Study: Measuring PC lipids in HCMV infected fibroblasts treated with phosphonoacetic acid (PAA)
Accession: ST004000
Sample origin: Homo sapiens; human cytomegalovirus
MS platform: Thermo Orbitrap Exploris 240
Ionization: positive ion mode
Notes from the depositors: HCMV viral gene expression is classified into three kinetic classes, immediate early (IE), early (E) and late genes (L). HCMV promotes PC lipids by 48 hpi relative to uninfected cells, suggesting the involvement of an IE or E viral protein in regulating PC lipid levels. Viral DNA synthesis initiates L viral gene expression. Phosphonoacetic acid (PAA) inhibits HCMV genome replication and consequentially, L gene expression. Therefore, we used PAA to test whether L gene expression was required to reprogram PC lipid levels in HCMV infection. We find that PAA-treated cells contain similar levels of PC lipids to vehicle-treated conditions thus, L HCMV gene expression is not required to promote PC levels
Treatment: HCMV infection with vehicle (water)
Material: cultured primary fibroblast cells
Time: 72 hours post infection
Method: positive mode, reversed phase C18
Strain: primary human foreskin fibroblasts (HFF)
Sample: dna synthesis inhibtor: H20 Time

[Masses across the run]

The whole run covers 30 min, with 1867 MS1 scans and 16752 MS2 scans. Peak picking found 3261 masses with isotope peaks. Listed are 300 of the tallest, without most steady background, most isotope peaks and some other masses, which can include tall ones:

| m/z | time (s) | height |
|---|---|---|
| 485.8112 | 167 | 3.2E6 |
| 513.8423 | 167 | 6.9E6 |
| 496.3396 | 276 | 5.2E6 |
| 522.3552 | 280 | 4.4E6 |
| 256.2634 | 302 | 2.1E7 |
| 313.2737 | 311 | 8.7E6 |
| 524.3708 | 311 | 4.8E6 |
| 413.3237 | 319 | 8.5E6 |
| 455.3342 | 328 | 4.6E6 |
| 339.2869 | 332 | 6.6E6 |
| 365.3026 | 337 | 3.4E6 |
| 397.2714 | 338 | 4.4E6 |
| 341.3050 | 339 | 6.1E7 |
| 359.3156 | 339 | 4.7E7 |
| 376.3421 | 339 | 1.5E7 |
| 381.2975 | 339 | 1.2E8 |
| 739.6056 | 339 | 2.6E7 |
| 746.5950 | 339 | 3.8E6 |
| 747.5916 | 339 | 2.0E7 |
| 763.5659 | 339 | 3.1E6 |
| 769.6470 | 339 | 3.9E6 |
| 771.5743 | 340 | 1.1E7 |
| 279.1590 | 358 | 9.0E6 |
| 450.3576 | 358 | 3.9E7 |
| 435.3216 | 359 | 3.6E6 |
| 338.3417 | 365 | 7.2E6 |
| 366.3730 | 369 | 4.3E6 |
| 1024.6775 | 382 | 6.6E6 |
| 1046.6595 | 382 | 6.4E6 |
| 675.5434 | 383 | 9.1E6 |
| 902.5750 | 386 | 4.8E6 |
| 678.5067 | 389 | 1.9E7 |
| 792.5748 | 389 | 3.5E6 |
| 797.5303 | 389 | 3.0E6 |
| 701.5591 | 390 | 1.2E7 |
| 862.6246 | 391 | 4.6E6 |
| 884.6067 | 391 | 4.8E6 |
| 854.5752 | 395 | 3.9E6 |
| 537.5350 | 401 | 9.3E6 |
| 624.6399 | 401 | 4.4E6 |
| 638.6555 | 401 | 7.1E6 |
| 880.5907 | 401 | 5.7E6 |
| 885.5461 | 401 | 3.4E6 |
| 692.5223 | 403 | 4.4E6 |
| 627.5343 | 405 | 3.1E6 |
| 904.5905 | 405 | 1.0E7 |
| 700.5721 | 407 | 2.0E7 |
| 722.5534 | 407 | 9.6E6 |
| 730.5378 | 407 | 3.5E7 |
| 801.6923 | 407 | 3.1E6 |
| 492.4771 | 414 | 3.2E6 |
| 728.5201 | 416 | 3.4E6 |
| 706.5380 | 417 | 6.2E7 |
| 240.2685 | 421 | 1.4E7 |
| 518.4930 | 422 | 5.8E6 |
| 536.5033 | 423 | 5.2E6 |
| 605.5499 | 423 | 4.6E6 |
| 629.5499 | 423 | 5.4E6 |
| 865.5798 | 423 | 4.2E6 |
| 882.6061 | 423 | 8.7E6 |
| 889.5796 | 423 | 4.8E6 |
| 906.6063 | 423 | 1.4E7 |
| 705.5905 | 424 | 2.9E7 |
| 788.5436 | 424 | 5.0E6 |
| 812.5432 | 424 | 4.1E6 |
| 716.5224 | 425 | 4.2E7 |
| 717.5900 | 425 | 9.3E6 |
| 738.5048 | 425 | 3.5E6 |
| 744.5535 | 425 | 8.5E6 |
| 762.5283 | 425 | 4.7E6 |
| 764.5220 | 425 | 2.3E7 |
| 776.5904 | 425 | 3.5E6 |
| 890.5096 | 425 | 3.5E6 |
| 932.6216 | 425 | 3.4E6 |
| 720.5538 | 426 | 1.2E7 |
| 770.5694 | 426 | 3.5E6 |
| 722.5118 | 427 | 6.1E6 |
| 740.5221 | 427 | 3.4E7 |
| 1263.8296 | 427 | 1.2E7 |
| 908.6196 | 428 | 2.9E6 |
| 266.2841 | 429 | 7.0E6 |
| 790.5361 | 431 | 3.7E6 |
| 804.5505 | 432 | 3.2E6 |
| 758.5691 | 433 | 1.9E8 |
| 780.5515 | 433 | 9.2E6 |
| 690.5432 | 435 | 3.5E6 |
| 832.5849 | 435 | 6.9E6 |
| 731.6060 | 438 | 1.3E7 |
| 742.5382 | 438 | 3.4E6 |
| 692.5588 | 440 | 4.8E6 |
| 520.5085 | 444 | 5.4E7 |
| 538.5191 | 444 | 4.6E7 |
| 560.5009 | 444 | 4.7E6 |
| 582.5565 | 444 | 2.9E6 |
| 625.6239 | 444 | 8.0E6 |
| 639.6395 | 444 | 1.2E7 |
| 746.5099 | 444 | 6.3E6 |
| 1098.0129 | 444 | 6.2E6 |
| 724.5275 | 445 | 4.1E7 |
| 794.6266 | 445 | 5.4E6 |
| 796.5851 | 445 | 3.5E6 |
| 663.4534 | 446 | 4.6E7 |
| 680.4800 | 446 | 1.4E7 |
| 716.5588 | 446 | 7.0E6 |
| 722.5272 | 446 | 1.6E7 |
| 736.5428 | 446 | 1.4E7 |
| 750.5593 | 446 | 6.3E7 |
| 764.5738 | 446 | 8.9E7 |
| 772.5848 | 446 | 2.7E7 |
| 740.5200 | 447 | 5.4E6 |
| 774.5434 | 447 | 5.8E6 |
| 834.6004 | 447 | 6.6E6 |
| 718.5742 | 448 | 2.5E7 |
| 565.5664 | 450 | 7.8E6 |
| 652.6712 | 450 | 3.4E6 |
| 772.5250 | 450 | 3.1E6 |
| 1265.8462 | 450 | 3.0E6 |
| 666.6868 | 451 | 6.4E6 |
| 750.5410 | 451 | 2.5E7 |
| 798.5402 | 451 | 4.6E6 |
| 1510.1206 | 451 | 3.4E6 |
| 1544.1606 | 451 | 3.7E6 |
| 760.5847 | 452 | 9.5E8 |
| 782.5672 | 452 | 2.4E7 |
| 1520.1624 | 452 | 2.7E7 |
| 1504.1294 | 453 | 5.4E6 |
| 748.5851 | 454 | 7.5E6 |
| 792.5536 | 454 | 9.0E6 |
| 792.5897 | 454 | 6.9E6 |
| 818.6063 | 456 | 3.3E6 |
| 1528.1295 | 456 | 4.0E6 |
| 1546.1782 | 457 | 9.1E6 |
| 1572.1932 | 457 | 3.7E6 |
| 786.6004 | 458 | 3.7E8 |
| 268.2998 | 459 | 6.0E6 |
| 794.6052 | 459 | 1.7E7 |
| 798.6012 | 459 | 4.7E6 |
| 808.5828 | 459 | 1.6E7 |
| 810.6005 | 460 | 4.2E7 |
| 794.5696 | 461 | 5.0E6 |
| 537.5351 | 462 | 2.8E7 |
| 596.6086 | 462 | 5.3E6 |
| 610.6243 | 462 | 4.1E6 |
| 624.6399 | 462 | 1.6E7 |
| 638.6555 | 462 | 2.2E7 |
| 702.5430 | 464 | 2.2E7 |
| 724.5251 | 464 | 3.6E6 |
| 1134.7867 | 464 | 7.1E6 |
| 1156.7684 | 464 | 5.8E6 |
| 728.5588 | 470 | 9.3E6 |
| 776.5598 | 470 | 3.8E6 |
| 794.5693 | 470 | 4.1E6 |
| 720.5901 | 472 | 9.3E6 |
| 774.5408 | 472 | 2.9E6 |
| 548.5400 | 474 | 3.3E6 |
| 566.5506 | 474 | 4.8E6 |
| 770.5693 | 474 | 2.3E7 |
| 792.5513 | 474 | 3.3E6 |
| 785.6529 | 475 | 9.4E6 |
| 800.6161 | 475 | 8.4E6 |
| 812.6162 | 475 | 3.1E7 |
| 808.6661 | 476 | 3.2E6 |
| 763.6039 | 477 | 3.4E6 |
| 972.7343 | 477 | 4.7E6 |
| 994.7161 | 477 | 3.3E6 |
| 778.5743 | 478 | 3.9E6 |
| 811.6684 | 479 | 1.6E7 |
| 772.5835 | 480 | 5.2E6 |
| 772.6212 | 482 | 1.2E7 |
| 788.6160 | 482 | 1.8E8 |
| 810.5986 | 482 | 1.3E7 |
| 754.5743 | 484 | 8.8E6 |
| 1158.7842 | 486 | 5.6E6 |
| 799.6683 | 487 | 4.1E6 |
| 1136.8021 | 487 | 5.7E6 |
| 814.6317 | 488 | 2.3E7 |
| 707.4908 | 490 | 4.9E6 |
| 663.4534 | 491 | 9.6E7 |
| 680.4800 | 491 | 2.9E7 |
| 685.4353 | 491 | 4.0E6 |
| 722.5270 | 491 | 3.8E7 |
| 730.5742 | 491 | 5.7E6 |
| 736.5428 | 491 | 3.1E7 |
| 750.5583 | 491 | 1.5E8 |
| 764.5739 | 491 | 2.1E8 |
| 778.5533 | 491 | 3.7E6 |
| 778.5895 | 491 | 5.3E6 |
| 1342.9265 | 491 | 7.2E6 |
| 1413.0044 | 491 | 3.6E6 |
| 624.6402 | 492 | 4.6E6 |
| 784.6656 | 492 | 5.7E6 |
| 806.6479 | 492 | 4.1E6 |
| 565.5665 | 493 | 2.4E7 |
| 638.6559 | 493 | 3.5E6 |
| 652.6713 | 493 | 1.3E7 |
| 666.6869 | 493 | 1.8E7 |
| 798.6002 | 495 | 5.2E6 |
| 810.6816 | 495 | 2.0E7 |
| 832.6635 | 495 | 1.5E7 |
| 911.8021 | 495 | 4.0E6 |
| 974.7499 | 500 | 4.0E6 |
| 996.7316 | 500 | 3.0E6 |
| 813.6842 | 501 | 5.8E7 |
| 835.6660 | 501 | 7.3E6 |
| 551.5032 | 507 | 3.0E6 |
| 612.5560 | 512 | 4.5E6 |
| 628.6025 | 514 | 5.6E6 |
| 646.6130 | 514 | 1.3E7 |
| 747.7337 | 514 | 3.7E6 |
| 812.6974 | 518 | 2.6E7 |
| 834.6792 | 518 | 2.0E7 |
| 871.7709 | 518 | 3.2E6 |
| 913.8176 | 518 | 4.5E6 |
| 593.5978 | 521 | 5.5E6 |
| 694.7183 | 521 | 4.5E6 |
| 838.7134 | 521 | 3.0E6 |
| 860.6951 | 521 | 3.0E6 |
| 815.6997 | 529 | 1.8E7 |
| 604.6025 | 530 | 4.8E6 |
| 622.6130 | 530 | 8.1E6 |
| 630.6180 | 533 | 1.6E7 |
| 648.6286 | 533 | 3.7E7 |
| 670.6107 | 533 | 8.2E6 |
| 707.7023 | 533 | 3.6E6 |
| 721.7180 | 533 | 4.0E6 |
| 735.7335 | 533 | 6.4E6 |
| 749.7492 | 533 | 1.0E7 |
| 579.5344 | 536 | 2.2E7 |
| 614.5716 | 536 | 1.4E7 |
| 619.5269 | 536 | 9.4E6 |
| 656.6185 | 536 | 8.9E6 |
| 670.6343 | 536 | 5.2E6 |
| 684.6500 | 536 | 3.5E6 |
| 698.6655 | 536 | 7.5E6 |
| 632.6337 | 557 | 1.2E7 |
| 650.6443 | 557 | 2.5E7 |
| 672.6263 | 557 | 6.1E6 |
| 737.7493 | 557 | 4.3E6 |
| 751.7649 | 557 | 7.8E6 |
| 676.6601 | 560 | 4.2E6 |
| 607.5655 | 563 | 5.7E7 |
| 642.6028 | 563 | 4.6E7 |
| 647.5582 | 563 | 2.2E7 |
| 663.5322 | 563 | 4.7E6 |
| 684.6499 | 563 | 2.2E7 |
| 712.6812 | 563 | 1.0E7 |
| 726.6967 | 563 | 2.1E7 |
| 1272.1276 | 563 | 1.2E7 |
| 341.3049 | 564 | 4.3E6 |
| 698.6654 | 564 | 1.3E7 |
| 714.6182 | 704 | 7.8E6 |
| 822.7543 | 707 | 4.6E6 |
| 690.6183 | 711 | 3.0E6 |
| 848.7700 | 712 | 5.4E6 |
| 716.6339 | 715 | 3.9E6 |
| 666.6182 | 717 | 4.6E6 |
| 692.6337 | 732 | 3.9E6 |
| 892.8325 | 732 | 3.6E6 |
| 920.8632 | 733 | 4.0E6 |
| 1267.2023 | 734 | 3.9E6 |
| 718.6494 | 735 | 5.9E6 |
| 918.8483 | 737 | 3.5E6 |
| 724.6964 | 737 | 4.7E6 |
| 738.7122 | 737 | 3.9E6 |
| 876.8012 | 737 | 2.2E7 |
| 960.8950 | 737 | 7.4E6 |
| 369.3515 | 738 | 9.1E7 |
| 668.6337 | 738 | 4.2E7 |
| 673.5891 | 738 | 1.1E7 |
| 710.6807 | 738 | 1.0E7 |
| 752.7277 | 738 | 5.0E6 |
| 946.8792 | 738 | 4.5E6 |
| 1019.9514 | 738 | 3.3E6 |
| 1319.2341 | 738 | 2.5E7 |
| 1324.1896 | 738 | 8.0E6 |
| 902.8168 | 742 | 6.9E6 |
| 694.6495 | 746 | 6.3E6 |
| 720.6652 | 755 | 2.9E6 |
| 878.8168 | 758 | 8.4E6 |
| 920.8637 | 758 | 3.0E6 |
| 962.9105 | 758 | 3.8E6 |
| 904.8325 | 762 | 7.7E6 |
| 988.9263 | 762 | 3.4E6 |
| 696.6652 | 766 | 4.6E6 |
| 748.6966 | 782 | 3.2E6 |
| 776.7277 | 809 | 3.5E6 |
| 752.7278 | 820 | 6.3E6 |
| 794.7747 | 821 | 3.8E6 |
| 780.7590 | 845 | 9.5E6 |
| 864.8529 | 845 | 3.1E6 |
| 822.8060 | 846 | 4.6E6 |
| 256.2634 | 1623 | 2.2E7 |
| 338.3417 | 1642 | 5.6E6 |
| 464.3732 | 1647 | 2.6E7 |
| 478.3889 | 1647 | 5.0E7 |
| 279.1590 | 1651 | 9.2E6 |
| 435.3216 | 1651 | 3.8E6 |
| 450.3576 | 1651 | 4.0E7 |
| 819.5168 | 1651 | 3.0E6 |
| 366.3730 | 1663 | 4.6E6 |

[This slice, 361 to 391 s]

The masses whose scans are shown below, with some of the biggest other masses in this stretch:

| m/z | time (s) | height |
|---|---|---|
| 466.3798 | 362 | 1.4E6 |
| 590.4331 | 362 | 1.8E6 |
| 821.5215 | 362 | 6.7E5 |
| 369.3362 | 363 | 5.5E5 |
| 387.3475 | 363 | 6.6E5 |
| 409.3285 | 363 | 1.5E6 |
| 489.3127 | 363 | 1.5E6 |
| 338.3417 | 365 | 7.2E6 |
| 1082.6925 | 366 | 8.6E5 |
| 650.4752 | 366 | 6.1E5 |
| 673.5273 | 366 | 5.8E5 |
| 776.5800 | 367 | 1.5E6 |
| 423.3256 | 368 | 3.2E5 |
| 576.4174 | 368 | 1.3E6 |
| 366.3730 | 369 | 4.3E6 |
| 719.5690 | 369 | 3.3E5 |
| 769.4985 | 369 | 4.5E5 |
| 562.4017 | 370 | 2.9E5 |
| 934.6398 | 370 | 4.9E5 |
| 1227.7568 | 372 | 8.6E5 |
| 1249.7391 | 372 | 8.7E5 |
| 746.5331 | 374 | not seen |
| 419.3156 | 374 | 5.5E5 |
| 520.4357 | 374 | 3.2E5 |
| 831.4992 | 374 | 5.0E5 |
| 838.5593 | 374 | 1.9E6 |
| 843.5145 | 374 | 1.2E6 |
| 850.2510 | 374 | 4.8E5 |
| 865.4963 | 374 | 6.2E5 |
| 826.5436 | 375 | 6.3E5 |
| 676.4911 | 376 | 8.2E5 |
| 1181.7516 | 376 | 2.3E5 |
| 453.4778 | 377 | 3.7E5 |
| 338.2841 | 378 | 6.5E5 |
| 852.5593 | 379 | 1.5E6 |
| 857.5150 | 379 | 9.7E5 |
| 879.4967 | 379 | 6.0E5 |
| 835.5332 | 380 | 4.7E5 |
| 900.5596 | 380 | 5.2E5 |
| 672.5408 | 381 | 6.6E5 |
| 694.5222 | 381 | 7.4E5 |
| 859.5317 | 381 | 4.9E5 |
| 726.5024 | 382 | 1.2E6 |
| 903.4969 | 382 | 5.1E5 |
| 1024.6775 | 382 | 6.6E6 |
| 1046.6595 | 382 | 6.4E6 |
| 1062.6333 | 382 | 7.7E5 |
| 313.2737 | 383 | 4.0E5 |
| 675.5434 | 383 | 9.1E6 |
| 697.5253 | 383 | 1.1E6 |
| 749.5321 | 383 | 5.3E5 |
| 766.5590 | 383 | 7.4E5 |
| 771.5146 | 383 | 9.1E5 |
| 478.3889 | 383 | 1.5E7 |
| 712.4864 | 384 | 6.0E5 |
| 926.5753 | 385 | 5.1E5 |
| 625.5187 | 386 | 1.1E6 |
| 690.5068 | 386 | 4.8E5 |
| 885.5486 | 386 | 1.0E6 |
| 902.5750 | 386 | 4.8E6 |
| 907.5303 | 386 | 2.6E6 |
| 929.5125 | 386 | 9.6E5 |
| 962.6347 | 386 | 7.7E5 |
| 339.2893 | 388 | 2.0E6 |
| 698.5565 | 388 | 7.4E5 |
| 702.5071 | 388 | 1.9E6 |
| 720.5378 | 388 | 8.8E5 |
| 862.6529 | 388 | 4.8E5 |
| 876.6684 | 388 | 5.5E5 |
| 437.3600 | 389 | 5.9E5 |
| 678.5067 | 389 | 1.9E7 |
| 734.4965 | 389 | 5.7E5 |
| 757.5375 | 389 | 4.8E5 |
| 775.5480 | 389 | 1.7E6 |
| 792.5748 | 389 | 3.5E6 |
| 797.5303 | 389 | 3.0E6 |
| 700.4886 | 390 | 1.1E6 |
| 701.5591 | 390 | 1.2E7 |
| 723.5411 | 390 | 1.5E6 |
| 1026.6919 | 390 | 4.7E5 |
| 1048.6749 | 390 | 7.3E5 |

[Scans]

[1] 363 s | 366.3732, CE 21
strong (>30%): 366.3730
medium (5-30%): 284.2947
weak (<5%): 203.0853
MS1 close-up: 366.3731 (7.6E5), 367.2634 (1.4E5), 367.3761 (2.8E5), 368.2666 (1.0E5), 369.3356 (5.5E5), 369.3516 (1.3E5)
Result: Ion formula C24H48NO+; adduct and structure open. Estimated probability 0.98.
Annotated peaks: m/z 284.2947 C18H38NO+ loss of C6H10; m/z 366.3730 C24H48NO+ (precursor)

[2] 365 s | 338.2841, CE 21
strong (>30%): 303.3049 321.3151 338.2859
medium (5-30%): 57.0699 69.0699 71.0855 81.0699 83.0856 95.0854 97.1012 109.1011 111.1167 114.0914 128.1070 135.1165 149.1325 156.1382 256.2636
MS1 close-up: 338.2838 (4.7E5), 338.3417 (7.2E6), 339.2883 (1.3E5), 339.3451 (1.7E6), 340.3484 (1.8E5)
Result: No confident formula. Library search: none. The spectrum may be mixed.

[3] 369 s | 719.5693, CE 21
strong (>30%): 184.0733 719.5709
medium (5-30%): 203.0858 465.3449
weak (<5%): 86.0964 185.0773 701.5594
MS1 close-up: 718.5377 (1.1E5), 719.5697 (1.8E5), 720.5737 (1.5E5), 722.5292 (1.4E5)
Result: C39H80N2O7P+; most likely C39H79N2O7P as [M+H]+. No structure assigned. Estimated probability 0.89.
Annotated peaks: m/z 184.0733 C5H15NO4P+; m/z 203.0858 C16H11+; m/z 465.3449 C23H50N2O5P+; m/z 719.5709 C39H80N2O7P+ (precursor)

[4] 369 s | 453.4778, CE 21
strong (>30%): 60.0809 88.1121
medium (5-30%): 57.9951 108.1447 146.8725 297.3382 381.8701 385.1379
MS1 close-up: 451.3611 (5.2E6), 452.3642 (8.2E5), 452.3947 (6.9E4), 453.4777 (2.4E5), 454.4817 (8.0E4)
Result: Candidate ion formulas, none certain: C29H61N2O+ 0.49. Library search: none.

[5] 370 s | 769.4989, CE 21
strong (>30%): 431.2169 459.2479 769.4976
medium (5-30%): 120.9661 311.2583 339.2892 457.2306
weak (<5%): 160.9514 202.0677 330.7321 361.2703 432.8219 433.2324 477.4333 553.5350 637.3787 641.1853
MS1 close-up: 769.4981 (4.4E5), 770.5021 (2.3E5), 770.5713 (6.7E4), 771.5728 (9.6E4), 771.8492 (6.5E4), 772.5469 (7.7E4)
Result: C40H75NaO10P+; most likely C40H75O10P as [M+Na]+. No structure assigned. Estimated probability 0.89. Class: Glycerophospholipids.
Annotated peaks: m/z 311.2583 C19H35O3+; m/z 339.2892 C21H39O3+; m/z 361.2703 C21H38NaO3+; m/z 431.2169 C19H37NaO7P+; m/z 433.2324 C19H39NaO7P+; m/z 459.2479 C21H41NaO7P+; m/z 553.5350 C39H69O+; m/z 769.4976 C40H75NaO10P+ (precursor)

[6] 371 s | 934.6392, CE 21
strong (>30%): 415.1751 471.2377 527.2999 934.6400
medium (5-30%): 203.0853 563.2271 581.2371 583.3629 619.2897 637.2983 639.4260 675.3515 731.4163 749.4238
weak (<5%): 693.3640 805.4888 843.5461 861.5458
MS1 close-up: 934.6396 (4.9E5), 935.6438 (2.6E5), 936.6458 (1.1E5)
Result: [M+NH4]+ of C56H84O10; a weak lead is CC(C)(C)c1cc(CCC(=O)OCC(CO)(COC(=O)CCc2cc(C(C)(C)C)c(O)c(C(C)(C)C)c2)COC(=O)CCc2cc(C(C)(C)C)c(O)c(C(C)(C)C)c2)cc(C(C)(C)C)c1O or something close to it. Estimated probability 0.51.
Annotated peaks: m/z 203.0853 C16H11+; m/z 415.1751 C23H27O7+; m/z 471.2377 C27H35O7+; m/z 527.2999 C31H43O7+; m/z 581.2371 C32H37O10+; m/z 583.3629 C35H51O7+; m/z 639.4260 C39H59O7+; m/z 693.3640 C40H53O10+; m/z 749.4238 C44H61O10+ loss of C12H27N; m/z 805.4888 C48H69O10+ loss of C8H19N; m/z 934.6400 C56H88NO10+ (precursor)
Chance of each structure for C56H84O10 [M+NH4]+: CC(C)(C)c1cc(CCC(=O)OCC(CO)(COC(=O)CCc2cc(C(C)(C)C)c(O)c(C(C)(C)C)c2)COC(=O)CCc2cc(C(C)(C)C)c(O)c(C(C)(C)C)c2)cc(C(C)(C)C)c1O 39%; not listed 61%

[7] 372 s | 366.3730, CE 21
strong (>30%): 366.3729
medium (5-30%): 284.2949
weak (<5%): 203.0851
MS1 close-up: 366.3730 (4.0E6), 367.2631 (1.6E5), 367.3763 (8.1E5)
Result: Ion formula C24H48NO+; adduct and structure open. Estimated probability 0.98.
Annotated peaks: m/z 284.2949 C18H38NO+ loss of C6H10; m/z 366.3729 C24H48NO+ (precursor)

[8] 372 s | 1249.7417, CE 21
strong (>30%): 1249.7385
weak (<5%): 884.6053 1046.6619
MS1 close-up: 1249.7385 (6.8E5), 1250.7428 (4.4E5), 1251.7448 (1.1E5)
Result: C60H110N2NaO23+; most likely C60H110N2O23 as [M+Na]+. No structure assigned. Estimated probability 0.86. Class: Sphingolipids.
Annotated peaks: m/z 884.6053 C46H87NNaO13+; m/z 1249.7385 C60H110N2NaO23+ (precursor)
Chance of each structure for C60H110N2O23 [M+Na]+: Gb4Cer d18:1/16:0, CCCCCCCCCCCCCC=CC(O)C(COC1OC(CO)C(OC2OC(CO)C(OC3OC(CO)C(O)C(OC4OC(CO)C(O)C(O)C4NC(C)=O)C3O)C(O)C2O)C(O)C1O)NC(=O)CCCCCCCCCCCCCCC 14%; iGb4Cer d18:0/16:1, CCCCCCC=CCCCCCCCC(=O)NC(COC1OC(CO)C(OC2OC(CO)C(O)C(OC3OC(CO)C(O)C(OC4OC(CO)C(O)C(O)C4NC(C)=O)C3O)C2O)C(O)C1O)C(O)CCCCCCCCCCCCCCC 3%; not listed 83%

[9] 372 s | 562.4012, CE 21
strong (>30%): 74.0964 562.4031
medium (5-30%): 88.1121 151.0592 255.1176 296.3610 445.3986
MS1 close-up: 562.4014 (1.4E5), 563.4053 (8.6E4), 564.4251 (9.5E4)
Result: No confident formula. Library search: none.

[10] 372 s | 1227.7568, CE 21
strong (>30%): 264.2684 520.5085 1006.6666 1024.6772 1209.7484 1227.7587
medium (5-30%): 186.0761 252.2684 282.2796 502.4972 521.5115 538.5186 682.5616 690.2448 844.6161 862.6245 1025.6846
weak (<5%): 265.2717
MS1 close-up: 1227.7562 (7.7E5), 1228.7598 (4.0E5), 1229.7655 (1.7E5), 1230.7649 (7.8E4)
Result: Appears at about the same time as scan 8, and together they fit one molecule, C60H110N2O23, as [M+Na]+ there and [M+H]+ here. So this ion is probably C60H111N2O23+.
Annotated peaks: m/z 186.0761 C8H12NO4+; m/z 252.2684 C17H34N+; m/z 264.2684 C18H34N+; m/z 282.2796 C18H36NO+; m/z 502.4972 C34H64NO+; m/z 844.6161 C46H86NO12+; m/z 862.6245 C46H88NO13+; m/z 1006.6666 C52H96NO17+; m/z 1024.6772 C52H98NO18+; m/z 1025.6846 C49H101O21+; m/z 1209.7484 C60H109N2O22+ loss of H2O; m/z 1227.7587 C60H111N2O23+ (precursor)

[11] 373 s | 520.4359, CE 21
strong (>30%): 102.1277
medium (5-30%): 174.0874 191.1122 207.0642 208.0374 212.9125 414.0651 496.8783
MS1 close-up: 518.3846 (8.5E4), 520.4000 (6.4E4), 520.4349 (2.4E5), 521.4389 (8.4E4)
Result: Tentative composition C32H58NO4+. Estimated probability 0.51.
Annotated peaks: m/z 102.1277 C6H16N+; m/z 207.0642 C11H11O4+

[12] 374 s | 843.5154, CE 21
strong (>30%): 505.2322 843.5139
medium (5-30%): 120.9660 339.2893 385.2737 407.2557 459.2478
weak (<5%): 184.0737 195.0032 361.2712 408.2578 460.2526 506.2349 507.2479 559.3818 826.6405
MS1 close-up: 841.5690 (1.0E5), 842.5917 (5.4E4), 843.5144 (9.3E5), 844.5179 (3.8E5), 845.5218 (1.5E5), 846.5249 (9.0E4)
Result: Tentative composition C46H77NaO10P+.
Annotated peaks: m/z 339.2893 C21H39O3+; m/z 361.2712 C21H38NaO3+; m/z 385.2737 C25H37O3+; m/z 459.2478 C21H41NaO7P+; m/z 505.2322 C25H39NaO7P+; m/z 843.5139 C46H77NaO10P+ (precursor)

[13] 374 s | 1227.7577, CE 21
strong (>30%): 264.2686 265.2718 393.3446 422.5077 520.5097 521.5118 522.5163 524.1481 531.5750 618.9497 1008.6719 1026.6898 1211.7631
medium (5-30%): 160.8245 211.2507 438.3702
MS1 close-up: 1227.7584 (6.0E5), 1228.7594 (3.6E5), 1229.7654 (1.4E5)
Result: Comes out with scan 8, and the two masses fit one molecule, C60H110N2O23, as [M+Na]+ there and [M+H]+ here. So this ion is probably C60H111N2O23+.

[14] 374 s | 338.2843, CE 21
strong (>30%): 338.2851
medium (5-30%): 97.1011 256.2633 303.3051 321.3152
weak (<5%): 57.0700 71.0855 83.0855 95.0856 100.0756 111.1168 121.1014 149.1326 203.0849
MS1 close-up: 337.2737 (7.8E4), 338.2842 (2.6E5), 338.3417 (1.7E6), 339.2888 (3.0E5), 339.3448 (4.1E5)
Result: No confident formula. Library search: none. The spectrum may be mixed.

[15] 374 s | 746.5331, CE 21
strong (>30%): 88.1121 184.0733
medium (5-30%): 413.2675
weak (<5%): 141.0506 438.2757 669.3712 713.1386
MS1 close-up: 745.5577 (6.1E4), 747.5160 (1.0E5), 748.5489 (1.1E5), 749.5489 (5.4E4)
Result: Probably PC 32:2;O, C40H76NO9P, as [M+H]+. Estimated probability 0.74.
Annotated peaks: m/z 88.1121 C5H14N+; m/z 184.0733 C5H15NO4P+

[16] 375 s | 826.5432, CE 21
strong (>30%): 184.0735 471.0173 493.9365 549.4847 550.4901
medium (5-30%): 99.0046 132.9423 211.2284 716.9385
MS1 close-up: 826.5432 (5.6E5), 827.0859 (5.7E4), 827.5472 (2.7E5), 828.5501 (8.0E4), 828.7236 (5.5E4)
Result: Tentative composition C41H81NO13P+. This scan alone may not settle the call.

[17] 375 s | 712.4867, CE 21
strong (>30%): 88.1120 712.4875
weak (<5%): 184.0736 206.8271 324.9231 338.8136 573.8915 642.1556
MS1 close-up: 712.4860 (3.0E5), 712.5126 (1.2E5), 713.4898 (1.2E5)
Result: Candidate ion formulas, none certain: C37H72NNaO8P+ 0.09. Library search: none.

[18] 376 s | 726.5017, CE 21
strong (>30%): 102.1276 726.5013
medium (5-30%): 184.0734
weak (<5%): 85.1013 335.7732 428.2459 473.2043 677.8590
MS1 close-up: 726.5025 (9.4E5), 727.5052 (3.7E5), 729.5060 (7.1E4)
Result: No confident formula. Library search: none.

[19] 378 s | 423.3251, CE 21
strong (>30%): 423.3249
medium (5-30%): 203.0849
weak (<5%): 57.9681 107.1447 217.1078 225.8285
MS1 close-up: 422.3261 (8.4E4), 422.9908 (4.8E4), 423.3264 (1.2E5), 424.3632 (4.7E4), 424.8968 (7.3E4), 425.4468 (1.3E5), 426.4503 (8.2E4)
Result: Candidate ion formulas, none certain: C29H43O2+ 0.25. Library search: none.

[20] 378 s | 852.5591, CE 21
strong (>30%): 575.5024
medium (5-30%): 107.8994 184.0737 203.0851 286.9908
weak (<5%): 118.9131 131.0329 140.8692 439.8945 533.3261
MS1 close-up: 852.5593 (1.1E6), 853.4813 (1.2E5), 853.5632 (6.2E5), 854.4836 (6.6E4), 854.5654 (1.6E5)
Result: Lipid: PI 34:2 (C43H79O13P, [M+NH4]+).
Annotated peaks: m/z 131.0329 C5H7O4+; m/z 203.0851 C16H11+; m/z 575.5024 C37H67O4+

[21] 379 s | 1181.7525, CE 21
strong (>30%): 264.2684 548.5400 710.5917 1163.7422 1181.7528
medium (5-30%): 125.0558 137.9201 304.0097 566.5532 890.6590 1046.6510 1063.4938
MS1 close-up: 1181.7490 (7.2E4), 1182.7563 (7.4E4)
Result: Tentative composition C59H109N2O21+. Estimated probability 0.82. Class: Sphingolipids.
Annotated peaks: m/z 125.0558 C2H9N2O4+; m/z 264.2684 C18H34N+; m/z 710.5917 C42H80NO7+; m/z 890.6590 C51H90N2O10+•; m/z 1163.7422 C59H107N2O20+ loss of H2O; m/z 1181.7528 C59H109N2O21+ (precursor)

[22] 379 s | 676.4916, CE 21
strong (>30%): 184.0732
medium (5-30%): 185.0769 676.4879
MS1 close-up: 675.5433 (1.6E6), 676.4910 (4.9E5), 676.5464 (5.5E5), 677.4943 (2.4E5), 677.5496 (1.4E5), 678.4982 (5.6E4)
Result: C36H71NO8P+; most likely C36H70NO8P as [M+H]+. No structure assigned. Estimated probability 0.76. Class: Glycerophospholipids. The spectrum may be mixed.
Annotated peaks: m/z 184.0732 C5H15NO4P+; m/z 676.4879 C36H71NO8P+ (precursor)

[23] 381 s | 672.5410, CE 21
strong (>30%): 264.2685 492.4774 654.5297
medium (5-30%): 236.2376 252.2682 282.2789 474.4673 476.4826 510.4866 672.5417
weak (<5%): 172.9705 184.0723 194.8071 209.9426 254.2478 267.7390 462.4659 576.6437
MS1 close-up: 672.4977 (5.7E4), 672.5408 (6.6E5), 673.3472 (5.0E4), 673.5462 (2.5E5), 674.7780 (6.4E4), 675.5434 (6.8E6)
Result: hexosylceramide; HexCer 18:1;O2/14:0; C38H73NO8; [M+H]+. Double-bond positions are not determined.
Annotated peaks: m/z 236.2376 C16H30N+; m/z 252.2682 C17H34N+; m/z 254.2478 C16H32NO+; m/z 264.2685 C18H34N+; m/z 282.2789 C18H36NO+; m/z 462.4659 C31H60NO+; m/z 474.4673 C32H60NO+ loss of C6H14O7; m/z 476.4826 C32H62NO+ loss of C6H12O7; m/z 492.4774 C32H62NO2+ loss of C6H12O6; m/z 510.4866 C32H64NO3+ loss of C6H10O5; m/z 654.5297 C38H72NO7+ loss of H2O; m/z 672.5417 C38H74NO8+ (precursor)

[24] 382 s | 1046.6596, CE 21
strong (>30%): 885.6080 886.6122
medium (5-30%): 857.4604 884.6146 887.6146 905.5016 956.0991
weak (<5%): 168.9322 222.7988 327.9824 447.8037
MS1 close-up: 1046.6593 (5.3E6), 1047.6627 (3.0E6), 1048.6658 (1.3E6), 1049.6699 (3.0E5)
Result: [M+Na]+ of C52H97NO18; a weak lead is iGb3Cer d18:1/16:0, CCCCCCCCCCCCCC=CC(O)C(COC1OC(CO)C(OC2OC(CO)C(O)C(OC3OC(CO)C(O)C(O)C3O)C2O)C(O)C1O)NC(=O)CCCCCCCCCCCCCCC or something close to it. Estimated probability 0.52. Class: Sphingolipids. This ion alone may not settle the call.
Annotated peaks: m/z 886.6122 C44H88NO16+ loss of C8H9NaO2

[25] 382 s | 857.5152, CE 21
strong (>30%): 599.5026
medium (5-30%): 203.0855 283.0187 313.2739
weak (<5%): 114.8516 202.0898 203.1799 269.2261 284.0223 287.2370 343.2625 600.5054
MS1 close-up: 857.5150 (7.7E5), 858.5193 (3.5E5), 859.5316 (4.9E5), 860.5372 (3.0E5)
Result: Comes out with scan 20, and together they fit one molecule, C43H79O13P, as [M+NH4]+ there and [M+Na]+ here. The ion is then C43H79NaO13P+.
Annotated peaks: m/z 203.0855 C16H11+; m/z 269.2261 C20H29+; m/z 283.0187 C6H13NaO9P+; m/z 313.2739 C19H37O3+

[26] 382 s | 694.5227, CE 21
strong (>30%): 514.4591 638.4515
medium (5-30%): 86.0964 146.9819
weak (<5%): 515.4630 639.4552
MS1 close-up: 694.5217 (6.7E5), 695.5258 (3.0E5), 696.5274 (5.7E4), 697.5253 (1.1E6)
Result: Elutes with scan 23, and the two masses fit one molecule, C38H73NO8, as [M+H]+ there and [M+Na]+ here. So this ion is probably C38H73NNaO8+.

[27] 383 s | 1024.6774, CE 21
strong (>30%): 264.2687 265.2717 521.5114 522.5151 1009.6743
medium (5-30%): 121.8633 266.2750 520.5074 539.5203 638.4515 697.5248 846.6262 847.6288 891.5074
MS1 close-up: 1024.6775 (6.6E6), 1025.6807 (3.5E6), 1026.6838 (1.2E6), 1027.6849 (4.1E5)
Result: Appears at about the same time as scan 24, and the two masses fit one molecule, C52H97NO18, as [M+Na]+ there and [M+H]+ here. The ion is then C52H98NO18+.

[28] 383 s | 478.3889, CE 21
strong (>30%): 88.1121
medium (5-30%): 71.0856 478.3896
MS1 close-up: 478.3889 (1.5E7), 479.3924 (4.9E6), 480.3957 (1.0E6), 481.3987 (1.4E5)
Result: Tentative composition C29H52NO4+. Estimated probability 0.78.
Annotated peaks: m/z 71.0856 C5H11+; m/z 88.1121 C5H14N+; m/z 478.3896 C29H52NO4+ (precursor)

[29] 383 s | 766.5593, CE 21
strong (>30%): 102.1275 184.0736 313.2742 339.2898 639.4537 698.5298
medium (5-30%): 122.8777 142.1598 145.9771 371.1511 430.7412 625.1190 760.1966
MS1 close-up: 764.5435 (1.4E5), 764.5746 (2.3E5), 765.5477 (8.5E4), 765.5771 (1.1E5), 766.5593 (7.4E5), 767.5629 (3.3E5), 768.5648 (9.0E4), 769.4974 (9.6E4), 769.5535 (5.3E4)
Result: Tentative composition C40H81NO10P+. Estimated probability 0.50.
Annotated peaks: m/z 145.9771 C4H3O4P+•; m/z 184.0736 C5H15NO4P+; m/z 313.2742 C19H37O3+; m/z 339.2898 C21H39O3+

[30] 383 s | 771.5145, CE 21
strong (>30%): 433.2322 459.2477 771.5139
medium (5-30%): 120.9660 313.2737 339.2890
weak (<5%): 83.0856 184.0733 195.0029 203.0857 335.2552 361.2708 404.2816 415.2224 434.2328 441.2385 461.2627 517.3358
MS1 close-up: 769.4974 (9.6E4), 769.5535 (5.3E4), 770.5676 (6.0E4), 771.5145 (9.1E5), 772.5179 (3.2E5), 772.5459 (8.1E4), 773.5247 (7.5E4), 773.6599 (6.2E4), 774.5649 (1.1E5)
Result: Comes out with scan 29, and together they fit one molecule, C40H77O10P, as [M+NH4]+ there and [M+Na]+ here. That would make the ion C40H77NaO10P+.
Annotated peaks: m/z 195.0029 C3H9NaO6P+; m/z 203.0857 C16H11+; m/z 313.2737 C19H37O3+; m/z 339.2890 C21H39O3+; m/z 361.2708 C21H38NaO3+; m/z 433.2322 C19H39NaO7P+; m/z 459.2477 C21H41NaO7P+; m/z 461.2627 C21H43NaO7P+; m/z 771.5139 C40H77NaO10P+ (precursor)

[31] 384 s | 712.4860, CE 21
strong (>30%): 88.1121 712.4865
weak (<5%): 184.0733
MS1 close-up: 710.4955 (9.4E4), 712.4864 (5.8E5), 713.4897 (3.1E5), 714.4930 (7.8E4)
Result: Tentatively the lipid PC 29:1 (C37H72NO8P, [M+Na]+). This ion alone may not settle the call. Estimated probability 0.63.
Annotated peaks: m/z 88.1121 C5H14N+; m/z 712.4865 C37H72NNaO8P+ (precursor)

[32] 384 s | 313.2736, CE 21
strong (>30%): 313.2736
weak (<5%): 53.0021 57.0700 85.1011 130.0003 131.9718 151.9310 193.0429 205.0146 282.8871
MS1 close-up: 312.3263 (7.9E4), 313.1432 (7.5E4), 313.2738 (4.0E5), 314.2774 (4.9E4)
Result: Ion formula C19H37O3+; adduct and structure open. This scan alone may not settle the call.

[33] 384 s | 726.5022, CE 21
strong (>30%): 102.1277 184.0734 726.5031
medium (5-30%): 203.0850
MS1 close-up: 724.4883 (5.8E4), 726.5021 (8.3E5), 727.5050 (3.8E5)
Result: Probably PC 30:1, C38H74NO8P, as [M+Na]+. This scan alone may not settle the call. Estimated probability 0.89.
Annotated peaks: m/z 102.1277 C6H16N+; m/z 203.0850 C16H11+; m/z 726.5031 C38H74NNaO8P+ (precursor)

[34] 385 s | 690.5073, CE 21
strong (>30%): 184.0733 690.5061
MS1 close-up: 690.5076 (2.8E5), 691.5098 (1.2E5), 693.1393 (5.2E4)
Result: Elutes with scan 31, and together they fit one molecule, C37H72NO8P, as [M+Na]+ there and [M+H]+ here. Lipid: PC 29:1 (C37H72NO8P, [M+H]+).
Annotated peaks: m/z 184.0733 C5H15NO4P+; m/z 690.5061 C37H73NO8P+ (precursor)

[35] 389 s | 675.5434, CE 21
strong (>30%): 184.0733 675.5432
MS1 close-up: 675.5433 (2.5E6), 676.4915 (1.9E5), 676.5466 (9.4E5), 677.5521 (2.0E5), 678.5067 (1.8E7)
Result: C37H76N2O6P+; most likely C37H75N2O6P as [M+H]+. No structure assigned. This scan alone may not settle the call. Estimated probability 0.89.
Annotated peaks: m/z 184.0733 C5H15NO4P+; m/z 675.5432 C37H76N2O6P+ (precursor)

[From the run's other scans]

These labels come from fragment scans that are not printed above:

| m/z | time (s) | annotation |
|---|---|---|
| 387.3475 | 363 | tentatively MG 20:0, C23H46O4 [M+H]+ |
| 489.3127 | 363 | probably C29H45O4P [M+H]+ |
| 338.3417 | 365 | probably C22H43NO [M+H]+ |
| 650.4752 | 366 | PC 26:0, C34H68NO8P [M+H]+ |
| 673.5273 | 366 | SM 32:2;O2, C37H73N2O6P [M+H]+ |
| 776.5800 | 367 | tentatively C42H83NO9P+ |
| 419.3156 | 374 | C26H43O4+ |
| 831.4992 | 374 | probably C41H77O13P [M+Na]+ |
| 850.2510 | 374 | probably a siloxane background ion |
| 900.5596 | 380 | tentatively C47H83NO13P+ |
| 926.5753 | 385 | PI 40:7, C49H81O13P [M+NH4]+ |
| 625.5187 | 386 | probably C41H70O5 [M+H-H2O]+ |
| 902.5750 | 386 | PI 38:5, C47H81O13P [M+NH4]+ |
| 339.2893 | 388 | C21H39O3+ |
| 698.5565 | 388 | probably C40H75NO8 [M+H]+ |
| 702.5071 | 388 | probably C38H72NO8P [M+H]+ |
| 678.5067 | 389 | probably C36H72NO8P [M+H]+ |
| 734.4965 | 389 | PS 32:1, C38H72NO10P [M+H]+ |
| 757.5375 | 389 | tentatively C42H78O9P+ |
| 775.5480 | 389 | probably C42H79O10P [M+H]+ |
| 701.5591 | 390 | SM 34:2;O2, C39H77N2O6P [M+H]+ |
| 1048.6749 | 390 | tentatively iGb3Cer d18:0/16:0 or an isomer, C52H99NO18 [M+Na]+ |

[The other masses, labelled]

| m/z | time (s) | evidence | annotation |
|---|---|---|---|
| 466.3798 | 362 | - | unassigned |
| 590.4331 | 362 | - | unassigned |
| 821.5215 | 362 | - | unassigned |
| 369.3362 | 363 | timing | probably [M+H-H2O]+ of the molecule that gives 387.3475 (tentatively MG 20:0) |
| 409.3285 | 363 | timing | probably [M+Na]+ of the molecule that gives 387.3475 (tentatively MG 20:0) |
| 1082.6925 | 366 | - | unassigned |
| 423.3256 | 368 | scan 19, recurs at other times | unassigned (perhaps background, or a peak's tail) |
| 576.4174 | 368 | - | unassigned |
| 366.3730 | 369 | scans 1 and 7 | C24H48NO+ |
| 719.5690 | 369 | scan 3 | probably C39H79N2O7P [M+H]+ |
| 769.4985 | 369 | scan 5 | probably C40H75O10P [M+Na]+ |
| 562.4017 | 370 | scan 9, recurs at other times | unassigned (perhaps background, or a peak's tail) |
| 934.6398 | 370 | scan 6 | tentatively CC(C)(C)c1cc(CCC(=O)OCC(CO)(COC(=O)CCc2cc(C(C)(C)C)c(O)c(C(C)(C)C)c2)COC(=O)CCc2cc(C(C)(C)C)c(O)c(C(C)(C)C)c2)cc(C(C)(C)C)c1O or an isomer, C56H84O10 [M+NH4]+, usually a lab contaminant |
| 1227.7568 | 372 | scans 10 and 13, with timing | probably [M+H]+ of the molecule that gives 1249.7391 (C60H110N2O23) |
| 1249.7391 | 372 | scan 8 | probably C60H110N2O23 [M+Na]+ |
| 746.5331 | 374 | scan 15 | likely PC 32:2;O, C40H76NO9P [M+H]+ (not in the survey scan, so doubtful) |
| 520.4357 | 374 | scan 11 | tentatively C32H58NO4+ |
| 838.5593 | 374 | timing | probably [M+NH4]+ of the molecule that gives 843.5145 (tentatively C46H77O10P) |
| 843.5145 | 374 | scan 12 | tentatively C46H77NaO10P+, which with 838.5593 and 865.4963 fits [M+Na]+ of C46H77O10P |
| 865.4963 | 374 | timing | probably [M+2Na-H]+ of the molecule that gives 843.5145 (tentatively C46H77O10P) |
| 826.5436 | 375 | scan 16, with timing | probably [M+NH4]+ of the molecule that gives 831.4992 (C41H77O13P) |
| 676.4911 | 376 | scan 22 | probably C36H70NO8P [M+H]+ (the spectrum may be mixed) |
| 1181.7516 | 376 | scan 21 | tentatively C59H109N2O21+ |
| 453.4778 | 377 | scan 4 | unassigned |
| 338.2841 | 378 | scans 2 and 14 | unassigned |
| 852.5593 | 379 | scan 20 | PI 34:2, C43H79O13P [M+NH4]+ |
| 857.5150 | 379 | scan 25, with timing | probably [M+Na]+ of the molecule that gives 852.5593 (PI 34:2) |
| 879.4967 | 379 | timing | probably [M+2Na-H]+ of the molecule that gives 852.5593 (PI 34:2) |
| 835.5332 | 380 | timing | probably [M+H]+ of the molecule that gives 852.5593 (PI 34:2) |
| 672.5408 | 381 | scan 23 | HexCer 18:1;O2/14:0, C38H73NO8 [M+H]+ |
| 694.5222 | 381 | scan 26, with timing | probably [M+Na]+ of the molecule that gives 672.5408 (HexCer 18:1;O2/14:0) |
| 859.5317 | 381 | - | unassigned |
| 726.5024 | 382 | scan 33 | likely PC 30:1, C38H74NO8P [M+Na]+ |
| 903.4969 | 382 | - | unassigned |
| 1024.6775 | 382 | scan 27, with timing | probably [M+H]+ of the molecule that gives 1046.6595 (tentatively iGb3Cer d18:1/16:0 or an isomer) |
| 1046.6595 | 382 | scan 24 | tentatively iGb3Cer d18:1/16:0 or an isomer, C52H97NO18 [M+Na]+ |
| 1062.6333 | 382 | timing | probably [M+K]+ of the molecule that gives 1046.6595 (tentatively iGb3Cer d18:1/16:0 or an isomer) |
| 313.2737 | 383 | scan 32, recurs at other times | probably C19H37O3+ (perhaps background, or a peak's tail) |
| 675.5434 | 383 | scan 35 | probably C37H75N2O6P [M+H]+ |
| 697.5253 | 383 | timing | probably [M+Na]+ of the molecule that gives 675.5434 (C37H75N2O6P) |
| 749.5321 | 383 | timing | probably [M+H]+ of the molecule that gives 771.5146 (tentatively C40H77O10P) |
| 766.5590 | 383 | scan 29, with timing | probably [M+NH4]+ of the molecule that gives 771.5146 (tentatively C40H77O10P) |
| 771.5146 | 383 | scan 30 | tentatively C40H77NaO10P+, which with 749.5321 and 766.5590 fits [M+Na]+ of C40H77O10P |
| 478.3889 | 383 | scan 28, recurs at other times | tentatively C29H52NO4+ (perhaps background, or a peak's tail) |
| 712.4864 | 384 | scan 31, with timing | probably [M+Na]+ of the molecule that gives 690.5068 (PC 29:1) |
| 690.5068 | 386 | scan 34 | PC 29:1, C37H72NO8P [M+H]+ |
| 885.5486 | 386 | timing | probably [M+H]+ of the molecule that gives 902.5750 (PI 38:5) |
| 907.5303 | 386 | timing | probably [M+Na]+ of the molecule that gives 902.5750 (PI 38:5) |
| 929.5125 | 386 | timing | probably [M+2Na-H]+ of the molecule that gives 902.5750 (PI 38:5) |
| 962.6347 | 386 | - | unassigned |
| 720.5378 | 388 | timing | probably [M+Na]+ of the molecule that gives 698.5565 (C40H75NO8) |
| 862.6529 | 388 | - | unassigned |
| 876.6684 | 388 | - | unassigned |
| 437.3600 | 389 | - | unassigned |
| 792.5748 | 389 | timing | probably [M+NH4]+ of the molecule that gives 775.5480 (C42H79O10P) |
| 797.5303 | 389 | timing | probably [M+Na]+ of the molecule that gives 775.5480 (C42H79O10P) |
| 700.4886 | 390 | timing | probably [M+Na]+ of the molecule that gives 678.5067 (C36H72NO8P) |
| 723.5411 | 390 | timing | probably [M+Na]+ of the molecule that gives 701.5591 (SM 34:2;O2) |
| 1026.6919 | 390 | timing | probably [M+H]+ of the molecule that gives 1048.6749 (tentatively iGb3Cer d18:0/16:0 or an isomer) |

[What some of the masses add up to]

- At 363 s, 3 masses probably come from one molecule, tentatively MG 20:0 (C23H46O4): 387.3475 [M+H]+, 409.3285 [M+Na]+ and 369.3362 [M+H-H2O]+.
- At 372 s, 2 masses probably come from one molecule, C60H110N2O23: 1249.7391 [M+Na]+ and 1227.7568 [M+H]+.
- At 374 s, 2 masses probably come from one molecule, C41H77O13P: 831.4992 [M+Na]+ and 826.5436 [M+NH4]+.
- At 374 s, 3 masses probably come from one molecule, C46H77O10P: 843.5145 [M+Na]+, 838.5593 [M+NH4]+ and 865.4963 [M+2Na-H]+.
- At 379 s, 4 masses probably come from one molecule, PI 34:2 (C43H79O13P): 852.5593 [M+NH4]+, 835.5332 [M+H]+, 857.5150 [M+Na]+ and 879.4967 [M+2Na-H]+.
- At 381 s, 2 masses probably come from one molecule, HexCer 18:1;O2/14:0 (C38H73NO8): 672.5408 [M+H]+ and 694.5222 [M+Na]+.
- At 382 s, 3 masses probably come from one molecule, tentatively iGb3Cer d18:1/16:0 or an isomer (C52H97NO18): 1046.6595 [M+Na]+, 1024.6775 [M+H]+ and 1062.6333 [M+K]+.
- At 383 s, 2 masses probably come from one molecule, C37H75N2O6P: 675.5434 [M+H]+ and 697.5253 [M+Na]+.
- At 383 s, 3 masses probably come from one molecule, C40H77O10P: 771.5146 [M+Na]+, 749.5321 [M+H]+ and 766.5590 [M+NH4]+.
- At 386 s, 2 masses probably come from one molecule, PC 29:1 (C37H72NO8P): 690.5068 [M+H]+ and 712.4864 [M+Na]+.
- At 386 s, 4 masses probably come from one molecule, PI 38:5 (C47H81O13P): 902.5750 [M+NH4]+, 885.5486 [M+H]+, 907.5303 [M+Na]+ and 929.5125 [M+2Na-H]+.
- At 388 s, 2 masses probably come from one molecule, C40H75NO8: 698.5565 [M+H]+ and 720.5378 [M+Na]+.
- At 389 s, 2 masses probably come from one molecule, C36H72NO8P: 678.5067 [M+H]+ and 700.4886 [M+Na]+.
- At 389 s, 3 masses probably come from one molecule, C42H79O10P: 775.5480 [M+H]+, 797.5303 [M+Na]+ and 792.5748 [M+NH4]+.
- At 390 s, 2 masses probably come from one molecule, SM 34:2;O2 (C39H77N2O6P): 701.5591 [M+H]+ and 723.5411 [M+Na]+.
- At 390 s, 2 masses probably come from one molecule, tentatively iGb3Cer d18:0/16:0 or an isomer (C52H99NO18): 1048.6749 [M+Na]+ and 1026.6919 [M+H]+.